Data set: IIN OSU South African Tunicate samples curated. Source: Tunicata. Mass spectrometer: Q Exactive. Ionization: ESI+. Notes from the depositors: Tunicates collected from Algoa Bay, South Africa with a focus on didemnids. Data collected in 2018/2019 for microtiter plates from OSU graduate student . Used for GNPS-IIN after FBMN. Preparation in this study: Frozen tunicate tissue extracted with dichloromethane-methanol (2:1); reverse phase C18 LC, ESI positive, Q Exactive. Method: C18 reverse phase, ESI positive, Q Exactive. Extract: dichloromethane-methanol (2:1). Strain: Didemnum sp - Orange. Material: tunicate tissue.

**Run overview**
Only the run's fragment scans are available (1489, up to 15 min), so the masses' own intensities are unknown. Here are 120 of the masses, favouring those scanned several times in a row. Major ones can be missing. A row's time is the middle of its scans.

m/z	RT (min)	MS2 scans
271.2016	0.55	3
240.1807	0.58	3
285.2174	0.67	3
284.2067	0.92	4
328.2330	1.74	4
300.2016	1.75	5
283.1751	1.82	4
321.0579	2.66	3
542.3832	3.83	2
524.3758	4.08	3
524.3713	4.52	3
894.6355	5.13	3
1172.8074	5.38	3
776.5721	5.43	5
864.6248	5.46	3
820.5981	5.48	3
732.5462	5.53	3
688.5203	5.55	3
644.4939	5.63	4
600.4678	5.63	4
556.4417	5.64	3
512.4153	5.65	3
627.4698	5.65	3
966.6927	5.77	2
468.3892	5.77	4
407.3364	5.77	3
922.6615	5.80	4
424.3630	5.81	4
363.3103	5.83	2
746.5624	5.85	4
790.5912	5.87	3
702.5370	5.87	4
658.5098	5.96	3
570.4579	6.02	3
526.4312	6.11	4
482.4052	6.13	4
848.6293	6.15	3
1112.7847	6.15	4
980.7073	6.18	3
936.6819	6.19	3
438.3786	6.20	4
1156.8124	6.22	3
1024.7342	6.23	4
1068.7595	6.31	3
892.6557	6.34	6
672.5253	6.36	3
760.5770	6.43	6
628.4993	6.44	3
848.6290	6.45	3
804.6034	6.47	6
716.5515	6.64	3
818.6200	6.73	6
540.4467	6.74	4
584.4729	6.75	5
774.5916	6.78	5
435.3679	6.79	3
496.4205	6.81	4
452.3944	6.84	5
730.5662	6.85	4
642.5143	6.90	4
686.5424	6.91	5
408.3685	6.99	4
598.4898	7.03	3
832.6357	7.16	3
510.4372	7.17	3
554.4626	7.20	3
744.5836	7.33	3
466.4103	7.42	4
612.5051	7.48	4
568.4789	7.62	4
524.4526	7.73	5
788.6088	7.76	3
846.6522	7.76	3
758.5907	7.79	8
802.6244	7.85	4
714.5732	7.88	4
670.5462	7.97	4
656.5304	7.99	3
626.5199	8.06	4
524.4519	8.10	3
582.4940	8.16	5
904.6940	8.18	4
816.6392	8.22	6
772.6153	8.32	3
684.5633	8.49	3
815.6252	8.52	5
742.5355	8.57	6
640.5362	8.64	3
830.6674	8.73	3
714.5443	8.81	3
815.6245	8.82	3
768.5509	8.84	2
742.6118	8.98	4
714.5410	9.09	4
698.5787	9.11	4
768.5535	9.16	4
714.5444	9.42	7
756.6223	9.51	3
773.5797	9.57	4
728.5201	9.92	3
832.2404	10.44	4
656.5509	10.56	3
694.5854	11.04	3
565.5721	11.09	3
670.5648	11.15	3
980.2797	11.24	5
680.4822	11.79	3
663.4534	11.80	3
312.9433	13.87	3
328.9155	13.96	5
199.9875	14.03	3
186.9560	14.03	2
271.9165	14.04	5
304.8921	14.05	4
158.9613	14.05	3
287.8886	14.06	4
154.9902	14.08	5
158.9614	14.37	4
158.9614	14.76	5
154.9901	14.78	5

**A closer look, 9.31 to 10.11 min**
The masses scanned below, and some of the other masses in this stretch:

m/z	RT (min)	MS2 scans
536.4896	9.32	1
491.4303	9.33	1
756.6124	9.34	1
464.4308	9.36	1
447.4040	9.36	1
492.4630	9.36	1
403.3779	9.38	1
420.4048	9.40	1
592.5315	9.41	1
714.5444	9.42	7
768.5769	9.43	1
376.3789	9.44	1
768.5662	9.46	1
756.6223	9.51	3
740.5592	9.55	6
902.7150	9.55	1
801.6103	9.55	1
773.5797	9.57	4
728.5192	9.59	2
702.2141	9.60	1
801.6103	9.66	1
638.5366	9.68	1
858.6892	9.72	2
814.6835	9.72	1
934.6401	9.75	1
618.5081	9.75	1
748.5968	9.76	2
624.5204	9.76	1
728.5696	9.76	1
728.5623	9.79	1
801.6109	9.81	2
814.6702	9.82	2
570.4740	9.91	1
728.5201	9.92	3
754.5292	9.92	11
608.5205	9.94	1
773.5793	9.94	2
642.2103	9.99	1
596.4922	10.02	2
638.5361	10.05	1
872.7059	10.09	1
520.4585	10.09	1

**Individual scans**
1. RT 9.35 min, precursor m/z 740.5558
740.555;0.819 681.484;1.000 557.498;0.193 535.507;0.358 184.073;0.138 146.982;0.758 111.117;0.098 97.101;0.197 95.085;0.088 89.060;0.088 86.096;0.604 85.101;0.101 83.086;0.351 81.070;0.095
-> Fragments: 681.484 C37H71NaO7P+, 146.982 C2H5NaO4P+, 97.101 C7H13+, 86.096 C5H12N+, 85.101 C6H13+, 83.086 C6H11+. Likely formula C40H80NO7P ([M+Na]+, ion C40H80NNaO7P+). Estimated probability 0.81. Class: Glycerophospholipids.

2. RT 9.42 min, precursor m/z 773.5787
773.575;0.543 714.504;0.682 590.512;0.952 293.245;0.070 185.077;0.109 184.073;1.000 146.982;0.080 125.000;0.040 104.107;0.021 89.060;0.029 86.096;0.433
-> Precursor loses C3H9N to 714.504. Low-mass fragments fit 86.096 C5H12N+.

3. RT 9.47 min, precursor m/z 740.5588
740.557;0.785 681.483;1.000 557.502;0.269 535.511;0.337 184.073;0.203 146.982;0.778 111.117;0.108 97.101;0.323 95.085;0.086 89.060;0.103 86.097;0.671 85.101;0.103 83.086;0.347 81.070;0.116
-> Assigned product ions: 681.483 C37H71NaO7P+, 146.982 C2H5NaO4P+, 86.097 C5H12N+. Likely formula C40H80NO7P ([M+Na]+, ion C40H80NNaO7P+). Estimated probability 0.80. Class: Glycerophospholipids.

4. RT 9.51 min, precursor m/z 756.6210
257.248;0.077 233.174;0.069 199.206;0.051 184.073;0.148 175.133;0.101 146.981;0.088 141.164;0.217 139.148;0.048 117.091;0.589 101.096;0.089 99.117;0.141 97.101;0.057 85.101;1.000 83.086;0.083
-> Low-mass fragments fit 141.164 C10H21+, 117.091 C6H13O2+, 101.096 C6H13O+, 99.117 C7H15+, 85.101 C6H13+.

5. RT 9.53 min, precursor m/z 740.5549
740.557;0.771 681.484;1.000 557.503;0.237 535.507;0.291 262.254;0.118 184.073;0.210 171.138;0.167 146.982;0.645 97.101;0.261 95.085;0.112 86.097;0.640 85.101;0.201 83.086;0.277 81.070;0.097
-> Likely formula C40H80NO7P ([M+Na]+, ion C40H80NNaO7P+). Estimated probability 0.78. Class: Glycerophospholipids.

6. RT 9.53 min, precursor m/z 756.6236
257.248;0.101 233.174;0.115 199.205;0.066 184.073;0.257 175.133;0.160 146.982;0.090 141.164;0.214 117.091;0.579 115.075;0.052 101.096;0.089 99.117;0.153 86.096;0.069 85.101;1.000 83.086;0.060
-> Low-mass fragments fit 141.164 C10H21+, 117.091 C6H13O2+, 99.117 C7H15+, 86.096 C5H12N+, 85.101 C6H13+.

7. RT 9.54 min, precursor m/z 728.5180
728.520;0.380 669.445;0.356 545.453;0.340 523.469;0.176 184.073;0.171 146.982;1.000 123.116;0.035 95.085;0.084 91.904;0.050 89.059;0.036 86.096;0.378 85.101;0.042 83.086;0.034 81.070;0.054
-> Assigned ions: 669.445 C35H67NaO8P+, 545.453 C33H62NaO4+, 523.469 C31H64NaO4+, 146.982 C2H5NaO4P+, 95.085 C7H11+, 86.096 C5H12N+. Likely formula C38H76NO8P ([M+Na]+, ion C38H76NNaO8P+). Estimated probability 0.73.

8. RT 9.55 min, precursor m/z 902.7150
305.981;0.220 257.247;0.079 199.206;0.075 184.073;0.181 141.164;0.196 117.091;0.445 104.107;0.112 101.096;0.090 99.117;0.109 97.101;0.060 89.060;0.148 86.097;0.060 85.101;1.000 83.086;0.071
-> Low-mass fragments fit 141.164 C10H21+, 104.107 C5H14NO+, 99.117 C7H15+, 89.060 C4H9O2+, 85.101 C6H13+.

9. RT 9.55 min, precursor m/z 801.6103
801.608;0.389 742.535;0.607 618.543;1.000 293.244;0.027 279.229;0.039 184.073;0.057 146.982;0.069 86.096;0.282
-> Fragment formulas: 742.535 C39H78NNaO8P+, 146.982 C2H5NaO4P+, 86.096 C5H12N+. Likely formula C42H87N2O8P ([M+Na]+, ion C42H87N2NaO8P+). Estimated probability 0.84. Class: Sphingolipids.

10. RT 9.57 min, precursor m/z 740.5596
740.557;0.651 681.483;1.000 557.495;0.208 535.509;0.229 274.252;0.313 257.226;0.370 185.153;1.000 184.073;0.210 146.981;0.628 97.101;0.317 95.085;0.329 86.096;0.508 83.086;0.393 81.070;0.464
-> Likely formula C40H80NO7P ([M+Na]+, ion C40H80NNaO7P+). Estimated probability 0.74. Class: Glycerophospholipids. A better scan would help confirm this.

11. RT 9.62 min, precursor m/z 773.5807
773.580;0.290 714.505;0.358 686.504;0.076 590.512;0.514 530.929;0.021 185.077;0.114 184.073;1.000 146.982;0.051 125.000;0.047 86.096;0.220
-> Precursor loses C3H9N to 714.505. Low-mass fragments fit 86.096 C5H12N+.

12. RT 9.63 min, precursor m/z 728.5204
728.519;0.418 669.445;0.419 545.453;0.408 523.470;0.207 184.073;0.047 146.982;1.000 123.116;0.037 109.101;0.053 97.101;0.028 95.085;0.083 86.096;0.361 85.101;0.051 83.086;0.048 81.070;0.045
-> Likely formula C38H76NO8P ([M+Na]+, ion C38H76NNaO8P+). Estimated probability 0.73. Class: Glycerophospholipids.

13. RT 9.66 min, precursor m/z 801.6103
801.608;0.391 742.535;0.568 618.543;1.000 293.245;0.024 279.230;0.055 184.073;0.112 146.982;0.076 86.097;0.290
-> Peaks explained: 742.535 C39H78NNaO8P+, 279.230 C16H32NaO2+, 146.982 C2H5NaO4P+, 86.097 C5H12N+. Likely formula C42H87N2O8P ([M+Na]+, ion C42H87N2NaO8P+). Estimated probability 0.84. Class: Sphingolipids.

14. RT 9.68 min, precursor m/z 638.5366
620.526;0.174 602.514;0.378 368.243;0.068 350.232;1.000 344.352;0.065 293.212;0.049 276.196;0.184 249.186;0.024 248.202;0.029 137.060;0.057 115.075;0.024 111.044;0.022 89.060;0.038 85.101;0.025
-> Best ion formula, uncertain: C38H72NO6+. Estimated probability 0.65.

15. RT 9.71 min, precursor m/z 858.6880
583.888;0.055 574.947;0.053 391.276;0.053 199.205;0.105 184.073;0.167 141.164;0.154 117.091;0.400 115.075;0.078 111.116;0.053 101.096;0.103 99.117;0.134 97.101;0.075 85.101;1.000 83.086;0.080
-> Low-mass fragments fit 141.164 C10H21+, 117.091 C6H13O2+, 101.096 C6H13O+, 99.117 C7H15+, 85.101 C6H13+.

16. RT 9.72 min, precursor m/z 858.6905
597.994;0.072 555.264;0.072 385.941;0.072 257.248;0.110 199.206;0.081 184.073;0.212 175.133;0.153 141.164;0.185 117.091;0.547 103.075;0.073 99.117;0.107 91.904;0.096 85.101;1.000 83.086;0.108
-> Low-mass fragments fit 141.164 C10H21+, 103.075 C5H11O2+, 99.117 C7H15+, 85.101 C6H13+, 83.086 C6H11+.

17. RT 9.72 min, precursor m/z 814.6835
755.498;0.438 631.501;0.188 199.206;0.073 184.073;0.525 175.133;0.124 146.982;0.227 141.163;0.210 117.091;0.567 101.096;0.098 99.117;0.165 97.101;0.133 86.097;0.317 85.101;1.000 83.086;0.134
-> Low-mass fragments fit 141.163 C10H21+, 117.091 C6H13O2+, 99.117 C7H15+, 86.097 C5H12N+, 85.101 C6H13+.

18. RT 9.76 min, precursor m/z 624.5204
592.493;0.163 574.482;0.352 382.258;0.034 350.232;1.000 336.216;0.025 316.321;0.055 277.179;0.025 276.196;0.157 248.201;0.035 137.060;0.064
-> Assigned product ions: 592.493 C36H66NO5+, 574.482 C36H64NO4+, 276.196 C17H26NO2+. Best ion formula, uncertain: C37H70NO6+. Some main peaks are unassigned, so the spectrum may be mixed.

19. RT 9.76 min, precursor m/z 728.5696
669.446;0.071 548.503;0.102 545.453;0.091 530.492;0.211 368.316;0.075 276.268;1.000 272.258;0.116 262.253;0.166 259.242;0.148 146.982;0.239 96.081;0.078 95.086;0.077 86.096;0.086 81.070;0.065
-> Peaks explained: 530.492 C35H64NO2+, 276.268 C19H34N+. Lipid HexCer 35:2;O3 (C41H77NO9, [M+H]+); chains and positions are not fixed. Estimated probability 0.90.

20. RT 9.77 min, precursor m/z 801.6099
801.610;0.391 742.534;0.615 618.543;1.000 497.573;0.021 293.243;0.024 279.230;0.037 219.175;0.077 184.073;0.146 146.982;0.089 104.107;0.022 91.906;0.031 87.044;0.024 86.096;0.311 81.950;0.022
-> Peaks explained: 742.534 C39H78NNaO8P+, 219.175 C15H23O+, 146.982 C2H5NaO4P+, 86.096 C5H12N+. Likely formula C42H87N2O8P ([M+Na]+, ion C42H87N2NaO8P+). Estimated probability 0.84. Class: Sphingolipids.

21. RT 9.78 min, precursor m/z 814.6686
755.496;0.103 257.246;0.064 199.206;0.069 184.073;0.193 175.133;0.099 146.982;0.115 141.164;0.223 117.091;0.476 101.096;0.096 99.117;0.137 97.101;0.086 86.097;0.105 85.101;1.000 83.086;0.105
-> Low-mass fragments fit 141.164 C10H21+, 117.091 C6H13O2+, 99.117 C7H15+, 86.097 C5H12N+, 85.101 C6H13+.

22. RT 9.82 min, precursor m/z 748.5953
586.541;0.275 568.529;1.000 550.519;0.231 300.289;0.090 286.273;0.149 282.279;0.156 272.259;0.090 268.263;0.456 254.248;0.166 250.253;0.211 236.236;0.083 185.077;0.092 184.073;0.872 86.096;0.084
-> Precursor loses C6H10O5 to 586.541, C6H12O6 to 568.529. Low-mass fragments fit 86.096 C5H12N+.

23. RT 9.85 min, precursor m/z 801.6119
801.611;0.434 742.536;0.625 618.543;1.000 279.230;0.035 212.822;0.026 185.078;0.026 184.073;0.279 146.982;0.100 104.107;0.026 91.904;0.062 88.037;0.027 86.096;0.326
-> Assigned ions: 742.536 C39H78NNaO8P+, 146.982 C2H5NaO4P+, 86.096 C5H12N+. Likely formula C42H87N2O8P ([M+Na]+, ion C42H87N2NaO8P+). Estimated probability 0.84. Class: Sphingolipids.

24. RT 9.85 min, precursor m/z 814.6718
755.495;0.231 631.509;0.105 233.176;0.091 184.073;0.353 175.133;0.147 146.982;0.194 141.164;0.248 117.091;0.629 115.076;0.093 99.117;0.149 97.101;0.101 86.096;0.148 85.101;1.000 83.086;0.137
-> Low-mass fragments fit 141.164 C10H21+, 117.091 C6H13O2+, 99.117 C7H15+, 86.096 C5H12N+, 85.101 C6H13+.

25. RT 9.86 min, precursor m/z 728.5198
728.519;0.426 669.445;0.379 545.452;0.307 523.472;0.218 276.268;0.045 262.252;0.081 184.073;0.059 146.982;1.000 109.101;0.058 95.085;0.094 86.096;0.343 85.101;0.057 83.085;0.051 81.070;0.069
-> Assigned ions: 669.445 C35H67NaO8P+, 146.982 C2H5NaO4P+, 86.096 C5H12N+. Likely formula C38H76NO8P ([M+Na]+, ion C38H76NNaO8P+). Estimated probability 0.73. Class: Glycerophospholipids.

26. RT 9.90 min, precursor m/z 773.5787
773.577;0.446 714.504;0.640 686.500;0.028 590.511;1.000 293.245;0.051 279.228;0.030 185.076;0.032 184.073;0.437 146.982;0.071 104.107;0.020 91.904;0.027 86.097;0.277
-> Precursor loses C3H9N to 714.504. Low-mass fragments fit 86.097 C5H12N+.

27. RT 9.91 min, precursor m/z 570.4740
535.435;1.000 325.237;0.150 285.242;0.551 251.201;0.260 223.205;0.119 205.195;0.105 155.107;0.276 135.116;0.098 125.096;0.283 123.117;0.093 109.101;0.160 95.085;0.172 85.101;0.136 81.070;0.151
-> Best ion formula, uncertain: C33H64NO6+. The call may need more than this one scan. Estimated probability 0.66.

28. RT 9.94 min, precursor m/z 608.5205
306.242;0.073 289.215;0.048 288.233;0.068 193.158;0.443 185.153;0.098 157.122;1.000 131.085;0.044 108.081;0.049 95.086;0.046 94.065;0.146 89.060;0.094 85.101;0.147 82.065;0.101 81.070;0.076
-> Low-mass fragments fit 157.122 C9H17O2+, 94.065 C6H8N+, 89.060 C4H9O2+, 85.101 C6H13+, 82.065 C5H8N+.

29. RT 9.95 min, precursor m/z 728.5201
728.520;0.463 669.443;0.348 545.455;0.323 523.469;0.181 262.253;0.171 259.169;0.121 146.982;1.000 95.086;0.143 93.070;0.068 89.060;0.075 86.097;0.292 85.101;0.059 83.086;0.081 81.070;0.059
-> Likely formula C38H76NO8P ([M+Na]+, ion C38H76NNaO8P+). Estimated probability 0.71. Class: Glycerophospholipids.

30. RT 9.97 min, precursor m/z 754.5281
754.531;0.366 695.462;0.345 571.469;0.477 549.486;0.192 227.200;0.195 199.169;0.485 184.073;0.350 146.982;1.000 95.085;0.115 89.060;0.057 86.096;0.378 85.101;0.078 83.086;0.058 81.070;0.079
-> Low-mass fragments fit 95.085 C7H11+, 86.096 C5H12N+, 85.101 C6H13+, 83.086 C6H11+, 81.070 C6H9+.

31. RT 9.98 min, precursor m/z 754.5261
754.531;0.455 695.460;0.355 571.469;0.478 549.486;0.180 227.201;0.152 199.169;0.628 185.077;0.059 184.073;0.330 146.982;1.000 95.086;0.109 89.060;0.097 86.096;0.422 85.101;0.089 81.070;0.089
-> Low-mass fragments fit 95.086 C7H11+, 89.060 C4H9O2+, 86.096 C5H12N+, 85.101 C6H13+, 81.070 C6H9+.

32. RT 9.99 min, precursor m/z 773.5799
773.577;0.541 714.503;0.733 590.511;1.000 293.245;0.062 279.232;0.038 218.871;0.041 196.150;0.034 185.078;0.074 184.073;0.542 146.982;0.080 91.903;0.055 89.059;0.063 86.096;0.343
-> Low-mass fragments fit 89.059 C4H9O2+, 86.096 C5H12N+.

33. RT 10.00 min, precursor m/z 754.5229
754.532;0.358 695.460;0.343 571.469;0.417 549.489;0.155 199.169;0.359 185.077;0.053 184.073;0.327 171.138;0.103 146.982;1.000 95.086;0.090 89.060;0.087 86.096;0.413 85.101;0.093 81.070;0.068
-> Low-mass fragments fit 171.138 C10H19O2+, 95.086 C7H11+, 89.060 C4H9O2+, 86.096 C5H12N+, 85.101 C6H13+.

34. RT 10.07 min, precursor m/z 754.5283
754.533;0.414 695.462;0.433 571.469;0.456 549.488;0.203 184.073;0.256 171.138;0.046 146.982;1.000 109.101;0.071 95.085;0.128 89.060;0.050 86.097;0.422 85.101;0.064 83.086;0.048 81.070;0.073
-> Low-mass fragments fit 109.101 C8H13+, 95.085 C7H11+, 86.097 C5H12N+, 85.101 C6H13+, 81.070 C6H9+.

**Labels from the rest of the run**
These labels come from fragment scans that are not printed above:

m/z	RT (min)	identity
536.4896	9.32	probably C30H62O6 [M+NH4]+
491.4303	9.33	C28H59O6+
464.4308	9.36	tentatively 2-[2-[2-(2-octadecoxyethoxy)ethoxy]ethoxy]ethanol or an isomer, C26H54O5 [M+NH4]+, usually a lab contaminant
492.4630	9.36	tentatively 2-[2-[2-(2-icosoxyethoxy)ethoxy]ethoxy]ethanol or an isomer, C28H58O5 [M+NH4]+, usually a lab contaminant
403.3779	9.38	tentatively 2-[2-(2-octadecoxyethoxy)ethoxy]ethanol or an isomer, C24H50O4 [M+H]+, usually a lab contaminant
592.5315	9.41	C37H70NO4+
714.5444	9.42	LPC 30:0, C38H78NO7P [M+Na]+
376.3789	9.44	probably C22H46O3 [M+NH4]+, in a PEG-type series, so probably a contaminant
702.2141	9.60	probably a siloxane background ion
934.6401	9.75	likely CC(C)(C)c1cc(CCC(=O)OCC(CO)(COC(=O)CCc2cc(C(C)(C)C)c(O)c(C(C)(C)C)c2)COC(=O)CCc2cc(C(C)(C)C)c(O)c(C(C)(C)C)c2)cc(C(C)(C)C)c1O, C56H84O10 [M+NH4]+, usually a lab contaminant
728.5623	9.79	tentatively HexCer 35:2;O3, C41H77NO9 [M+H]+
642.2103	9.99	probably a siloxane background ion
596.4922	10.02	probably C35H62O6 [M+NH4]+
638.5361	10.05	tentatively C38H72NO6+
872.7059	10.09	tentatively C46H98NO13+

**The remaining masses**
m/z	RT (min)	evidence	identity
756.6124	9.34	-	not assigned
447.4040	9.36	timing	probably [M+H]+ of the molecule that gives 464.4308 (C26H54O5), usually a lab contaminant
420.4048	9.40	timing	probably [M+NH4]+ of the molecule that gives 403.3779 (tentatively 2-[2-(2-octadecoxyethoxy)ethoxy]ethanol or an isomer), usually a lab contaminant
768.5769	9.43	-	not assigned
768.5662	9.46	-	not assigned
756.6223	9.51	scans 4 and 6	not assigned
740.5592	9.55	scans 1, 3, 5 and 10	probably C40H80NO7P [M+Na]+
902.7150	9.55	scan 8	not assigned
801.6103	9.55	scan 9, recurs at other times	probably C42H87N2O8P [M+Na]+ (perhaps background, or a peak's tail)
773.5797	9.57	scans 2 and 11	not assigned
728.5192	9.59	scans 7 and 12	probably C38H76NO8P [M+Na]+
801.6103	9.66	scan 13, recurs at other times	probably C42H87N2O8P [M+Na]+ (perhaps background, or a peak's tail)
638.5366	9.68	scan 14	tentatively C38H72NO6+
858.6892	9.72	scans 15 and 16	not assigned
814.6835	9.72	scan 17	not assigned
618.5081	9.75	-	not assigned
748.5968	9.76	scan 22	not assigned
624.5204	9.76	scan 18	tentatively C37H70NO6+ (the spectrum may be mixed)
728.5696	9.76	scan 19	HexCer 35:2;O3, C41H77NO9 [M+H]+
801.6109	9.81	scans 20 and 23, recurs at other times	probably C42H87N2O8P [M+Na]+ (perhaps background, or a peak's tail)
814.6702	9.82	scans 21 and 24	not assigned
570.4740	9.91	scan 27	tentatively C33H64NO6+
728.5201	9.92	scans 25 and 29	probably C38H76NO8P [M+Na]+
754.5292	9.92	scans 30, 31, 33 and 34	not assigned
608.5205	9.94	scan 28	not assigned
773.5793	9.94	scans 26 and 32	not assigned
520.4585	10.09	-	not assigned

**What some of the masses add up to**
- At 9.36 min, 2 masses probably come from one molecule, tentatively 2-[2-[2-(2-octadecoxyethoxy)ethoxy]ethoxy]ethanol or an isomer (C26H54O5), usually a lab contaminant: 464.4308 [M+NH4]+ and 447.4040 [M+H]+.
- At 9.38 min, 2 masses probably come from one molecule, tentatively 2-[2-(2-octadecoxyethoxy)ethoxy]ethanol or an isomer (C24H50O4), usually a lab contaminant: 403.3779 [M+H]+ and 420.4048 [M+NH4]+.